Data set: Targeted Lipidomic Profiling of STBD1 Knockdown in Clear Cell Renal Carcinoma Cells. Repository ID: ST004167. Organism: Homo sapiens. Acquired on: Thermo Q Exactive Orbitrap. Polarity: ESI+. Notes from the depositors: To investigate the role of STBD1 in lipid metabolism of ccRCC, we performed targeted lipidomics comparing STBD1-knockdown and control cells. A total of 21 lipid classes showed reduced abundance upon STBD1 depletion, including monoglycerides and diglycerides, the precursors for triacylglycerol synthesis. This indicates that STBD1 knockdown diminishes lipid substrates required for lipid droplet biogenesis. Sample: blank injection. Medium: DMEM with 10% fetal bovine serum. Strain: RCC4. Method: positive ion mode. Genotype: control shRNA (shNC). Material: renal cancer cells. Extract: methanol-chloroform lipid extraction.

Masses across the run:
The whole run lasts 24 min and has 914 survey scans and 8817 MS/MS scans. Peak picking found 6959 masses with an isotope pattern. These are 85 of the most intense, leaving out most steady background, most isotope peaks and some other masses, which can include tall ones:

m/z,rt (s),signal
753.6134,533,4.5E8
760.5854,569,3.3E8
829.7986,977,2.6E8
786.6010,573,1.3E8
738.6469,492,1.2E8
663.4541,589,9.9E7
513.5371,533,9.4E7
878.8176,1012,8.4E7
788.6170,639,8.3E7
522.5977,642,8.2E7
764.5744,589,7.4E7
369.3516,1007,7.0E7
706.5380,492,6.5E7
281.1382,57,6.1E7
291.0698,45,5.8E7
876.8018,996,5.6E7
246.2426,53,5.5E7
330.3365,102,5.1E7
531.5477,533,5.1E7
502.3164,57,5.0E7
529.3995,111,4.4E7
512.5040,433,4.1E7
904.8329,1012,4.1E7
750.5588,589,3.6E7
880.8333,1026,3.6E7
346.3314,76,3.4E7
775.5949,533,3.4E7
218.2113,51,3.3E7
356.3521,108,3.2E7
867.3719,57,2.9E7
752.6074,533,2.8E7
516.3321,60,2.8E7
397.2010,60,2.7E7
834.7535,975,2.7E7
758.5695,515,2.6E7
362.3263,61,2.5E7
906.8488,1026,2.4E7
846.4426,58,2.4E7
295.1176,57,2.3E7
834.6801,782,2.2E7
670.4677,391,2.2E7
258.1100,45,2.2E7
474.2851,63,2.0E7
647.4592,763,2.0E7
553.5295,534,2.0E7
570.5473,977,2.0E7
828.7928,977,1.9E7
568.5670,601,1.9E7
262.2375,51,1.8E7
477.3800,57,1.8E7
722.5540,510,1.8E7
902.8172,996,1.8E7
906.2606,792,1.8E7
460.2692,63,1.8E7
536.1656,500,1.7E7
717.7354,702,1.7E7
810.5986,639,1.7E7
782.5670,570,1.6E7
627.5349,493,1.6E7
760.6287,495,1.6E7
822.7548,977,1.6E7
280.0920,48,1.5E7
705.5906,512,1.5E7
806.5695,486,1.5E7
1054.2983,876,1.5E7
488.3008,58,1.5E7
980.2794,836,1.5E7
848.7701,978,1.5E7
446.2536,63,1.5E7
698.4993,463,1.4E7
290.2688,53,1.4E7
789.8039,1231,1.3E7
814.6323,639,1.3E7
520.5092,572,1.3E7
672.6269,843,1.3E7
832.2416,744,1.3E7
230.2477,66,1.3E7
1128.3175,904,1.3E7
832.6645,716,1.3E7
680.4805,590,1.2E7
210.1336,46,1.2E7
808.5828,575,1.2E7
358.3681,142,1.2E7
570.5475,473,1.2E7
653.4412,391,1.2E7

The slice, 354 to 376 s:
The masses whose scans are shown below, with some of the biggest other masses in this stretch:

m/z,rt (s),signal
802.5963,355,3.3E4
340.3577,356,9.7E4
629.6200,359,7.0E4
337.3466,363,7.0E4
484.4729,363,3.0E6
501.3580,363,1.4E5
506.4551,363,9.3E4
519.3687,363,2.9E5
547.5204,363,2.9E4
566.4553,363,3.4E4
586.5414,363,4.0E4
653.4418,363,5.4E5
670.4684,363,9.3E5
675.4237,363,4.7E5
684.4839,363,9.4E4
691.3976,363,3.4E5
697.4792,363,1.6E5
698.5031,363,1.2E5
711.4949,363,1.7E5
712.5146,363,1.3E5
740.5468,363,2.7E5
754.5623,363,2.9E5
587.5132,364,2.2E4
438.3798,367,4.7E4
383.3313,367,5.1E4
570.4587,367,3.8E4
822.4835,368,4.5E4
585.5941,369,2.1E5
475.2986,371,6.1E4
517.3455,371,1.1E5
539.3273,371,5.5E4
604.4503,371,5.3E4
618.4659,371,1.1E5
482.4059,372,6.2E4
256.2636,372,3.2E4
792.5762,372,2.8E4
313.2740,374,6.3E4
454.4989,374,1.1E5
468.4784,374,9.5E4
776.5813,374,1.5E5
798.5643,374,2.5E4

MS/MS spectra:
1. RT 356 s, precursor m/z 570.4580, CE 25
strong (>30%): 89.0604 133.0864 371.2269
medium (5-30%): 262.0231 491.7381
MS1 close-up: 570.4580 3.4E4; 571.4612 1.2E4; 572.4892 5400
Tentative composition C29H64NO9+. Estimated probability 0.64.
Fragment ions:
  133.0864 = C6H13O3+
  89.0604 = C4H9O2+
Chance of each structure for C29H60O9 [M+NH4]+:
  CCCCCCCCCCCCCOCCOCCOCCOCCOCCOCCOCCOCCO, p=7%
  CC(C)CCCCCCCCCCOCCOCCOCCOCCOCCOCCOCCOCCO, p=3%
  not listed, p=90%

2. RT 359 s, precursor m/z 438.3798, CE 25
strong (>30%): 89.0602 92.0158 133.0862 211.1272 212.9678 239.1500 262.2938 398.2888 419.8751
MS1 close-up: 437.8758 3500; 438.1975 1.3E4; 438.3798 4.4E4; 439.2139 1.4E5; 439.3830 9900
Tentative composition C23H52NO6+. This scan alone may not settle the call.

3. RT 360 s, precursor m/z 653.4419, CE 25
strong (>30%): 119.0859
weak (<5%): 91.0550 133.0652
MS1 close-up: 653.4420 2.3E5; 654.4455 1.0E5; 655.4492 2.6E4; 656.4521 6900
Tentative composition C40H61O7+. Another ion of the same compound would help confirm this. Estimated probability 0.81.
Fragment ions:
  119.0859 = C9H11+

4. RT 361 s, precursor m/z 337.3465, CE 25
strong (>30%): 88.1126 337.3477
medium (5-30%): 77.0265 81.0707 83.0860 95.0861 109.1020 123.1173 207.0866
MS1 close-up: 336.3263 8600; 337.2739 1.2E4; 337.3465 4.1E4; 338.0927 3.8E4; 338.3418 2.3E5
Tentative composition C23H45O+. This spectrum alone may not be enough to confirm it. Estimated probability 0.55.
Fragment ions:
  337.3477 = C23H45O+ (precursor)
  123.1173 = C9H15+
  109.1020 = C8H13+
  95.0861 = C7H11+
  83.0860 = C6H11+
  81.0707 = C6H9+

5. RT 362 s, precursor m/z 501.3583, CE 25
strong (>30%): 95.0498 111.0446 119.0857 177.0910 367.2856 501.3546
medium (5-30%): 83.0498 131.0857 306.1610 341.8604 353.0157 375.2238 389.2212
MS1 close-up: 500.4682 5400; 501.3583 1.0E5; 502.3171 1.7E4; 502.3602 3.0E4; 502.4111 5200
Tentative composition C31H49O5+. Estimated probability 0.50.
Fragment ions:
  501.3546 = C31H49O5+ (precursor)
  367.2856 = C22H39O4+
  177.0910 = C11H13O2+
  131.0857 = C10H11+
  119.0857 = C9H11+
  111.0446 = C6H7O2+
  95.0498 = C6H7O+
  83.0498 = C5H7O+

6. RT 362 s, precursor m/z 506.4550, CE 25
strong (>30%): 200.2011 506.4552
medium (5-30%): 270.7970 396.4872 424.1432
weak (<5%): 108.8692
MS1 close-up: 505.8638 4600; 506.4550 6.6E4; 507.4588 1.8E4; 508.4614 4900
Tentative composition C30H61NNaO3+. Another ion of the same compound would help confirm this. Estimated probability 0.78.
Fragment ions:
  506.4552 = C30H61NNaO3+ (precursor)
  200.2011 = C12H26NO+

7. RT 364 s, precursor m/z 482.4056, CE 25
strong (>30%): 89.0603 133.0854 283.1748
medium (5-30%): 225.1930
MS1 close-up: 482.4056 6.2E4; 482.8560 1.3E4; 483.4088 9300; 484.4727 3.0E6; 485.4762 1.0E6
Composition C25H56NO7+; not identified further. This scan alone may not settle the call.

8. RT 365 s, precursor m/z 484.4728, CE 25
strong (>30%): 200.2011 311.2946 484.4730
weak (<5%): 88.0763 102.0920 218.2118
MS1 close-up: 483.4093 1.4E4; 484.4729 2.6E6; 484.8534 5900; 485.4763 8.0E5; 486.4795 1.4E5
Tentative composition C30H62NO3+. This scan alone may not settle the call. Estimated probability 0.86.
Fragment ions:
  484.4730 = C30H62NO3+ (precursor)
  218.2118 = C12H28NO2+
  200.2011 = C12H26NO+

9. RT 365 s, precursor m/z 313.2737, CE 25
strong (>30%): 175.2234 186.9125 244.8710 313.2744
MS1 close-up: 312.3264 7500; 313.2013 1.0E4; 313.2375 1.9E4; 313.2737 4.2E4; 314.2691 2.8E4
Composition C19H37O3+; not identified further. This scan alone may not settle the call. Much of the strong signal is not assigned to this ion.

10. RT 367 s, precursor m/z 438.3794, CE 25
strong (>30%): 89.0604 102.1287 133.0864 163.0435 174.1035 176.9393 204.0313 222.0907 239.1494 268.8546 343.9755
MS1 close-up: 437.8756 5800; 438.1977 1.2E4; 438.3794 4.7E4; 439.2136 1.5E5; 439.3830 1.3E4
Composition C23H52NO6+; not identified further. Estimated probability 0.94. Class: Organooxygen compounds. This scan alone may not settle the call.
Fragment ions:
  239.1494 = C10H23O6+

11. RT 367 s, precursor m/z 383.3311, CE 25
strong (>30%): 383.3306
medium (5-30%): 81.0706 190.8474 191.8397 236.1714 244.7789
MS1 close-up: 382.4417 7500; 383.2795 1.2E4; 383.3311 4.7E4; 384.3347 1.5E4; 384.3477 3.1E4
Tentative composition C27H43O+.

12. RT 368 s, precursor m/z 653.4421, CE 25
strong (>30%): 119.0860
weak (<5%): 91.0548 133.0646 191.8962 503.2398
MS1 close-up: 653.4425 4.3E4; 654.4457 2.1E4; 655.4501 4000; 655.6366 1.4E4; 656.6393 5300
Small ions: 119.0860 C9H11+. Ranked ion formulas (unconfirmed): C40H61O7+ 0.59. Top candidate: [M+H]+ of C40H60O7.

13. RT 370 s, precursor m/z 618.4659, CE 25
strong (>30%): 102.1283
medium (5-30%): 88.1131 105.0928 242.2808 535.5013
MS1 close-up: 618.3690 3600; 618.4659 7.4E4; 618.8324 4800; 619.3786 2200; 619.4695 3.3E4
Small ions: 102.1283 C6H16N+, 88.1131 C5H14N+.

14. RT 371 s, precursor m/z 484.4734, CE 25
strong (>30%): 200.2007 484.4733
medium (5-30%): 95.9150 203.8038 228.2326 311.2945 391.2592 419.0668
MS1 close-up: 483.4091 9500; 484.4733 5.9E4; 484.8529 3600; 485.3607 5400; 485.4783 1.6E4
Tentative composition C30H62NO3+. This scan alone may not settle the call.

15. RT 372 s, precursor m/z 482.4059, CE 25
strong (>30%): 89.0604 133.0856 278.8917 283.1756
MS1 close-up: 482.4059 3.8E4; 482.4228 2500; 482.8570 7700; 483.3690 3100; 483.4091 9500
Composition C25H56NO7+; not identified further. This scan alone may not settle the call.

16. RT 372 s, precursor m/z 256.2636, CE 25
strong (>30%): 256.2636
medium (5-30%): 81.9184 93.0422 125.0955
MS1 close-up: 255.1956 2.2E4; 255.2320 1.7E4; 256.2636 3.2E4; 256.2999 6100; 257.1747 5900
Tentative composition C16H34NO+.

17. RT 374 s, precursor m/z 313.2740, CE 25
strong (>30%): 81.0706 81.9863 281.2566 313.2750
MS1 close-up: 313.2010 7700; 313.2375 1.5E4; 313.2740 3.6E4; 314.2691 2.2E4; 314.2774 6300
Tentative composition C19H37O3+.

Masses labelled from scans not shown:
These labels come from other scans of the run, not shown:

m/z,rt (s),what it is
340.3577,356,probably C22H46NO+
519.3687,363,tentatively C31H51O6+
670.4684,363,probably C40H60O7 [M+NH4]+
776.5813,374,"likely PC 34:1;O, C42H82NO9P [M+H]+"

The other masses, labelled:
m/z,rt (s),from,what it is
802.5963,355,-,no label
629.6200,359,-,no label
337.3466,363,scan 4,tentatively C23H45O+
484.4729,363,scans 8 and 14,tentatively C30H62NO3+
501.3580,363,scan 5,tentatively C31H49O5+
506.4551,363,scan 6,tentatively C30H61NNaO3+
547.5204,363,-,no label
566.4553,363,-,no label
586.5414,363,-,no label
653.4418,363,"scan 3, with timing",probably [M+H]+ of the molecule that gives 670.4684 (C40H60O7)
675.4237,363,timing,probably [M+Na]+ of the molecule that gives 670.4684 (C40H60O7)
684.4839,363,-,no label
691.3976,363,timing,probably [M+K]+ of the molecule that gives 670.4684 (C40H60O7)
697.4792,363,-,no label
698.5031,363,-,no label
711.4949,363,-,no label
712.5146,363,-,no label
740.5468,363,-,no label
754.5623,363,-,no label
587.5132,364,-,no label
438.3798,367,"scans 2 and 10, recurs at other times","tentatively C23H52NO6+ (perhaps background, or a peak's tail)"
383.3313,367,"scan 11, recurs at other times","tentatively C27H43O+ (perhaps background, or a peak's tail)"
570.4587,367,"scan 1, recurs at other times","tentatively C29H64NO9+ (perhaps background, or a peak's tail)"
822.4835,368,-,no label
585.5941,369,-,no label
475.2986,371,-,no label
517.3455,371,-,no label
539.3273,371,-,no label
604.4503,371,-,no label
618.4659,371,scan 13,no label
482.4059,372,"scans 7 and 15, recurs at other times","probably C25H56NO7+ (perhaps background, or a peak's tail)"
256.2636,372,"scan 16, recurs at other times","tentatively C16H34NO+ (perhaps background, or a peak's tail)"
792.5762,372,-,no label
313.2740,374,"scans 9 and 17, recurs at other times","probably C19H37O3+ (the spectrum may be mixed) (perhaps background, or a peak's tail)"
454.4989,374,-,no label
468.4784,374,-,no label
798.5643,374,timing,probably [M+Na]+ of the molecule that gives 776.5813 (likely PC 34:1;O)

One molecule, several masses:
- At 363 s, 4 masses probably come from one molecule, C40H60O7: 670.4684 [M+NH4]+, 653.4418 [M+H]+, 675.4237 [M+Na]+ and 691.3976 [M+K]+.
- At 374 s, 2 masses probably come from one molecule, likely PC 34:1;O (C42H82NO9P): 776.5813 [M+H]+ and 798.5643 [M+Na]+.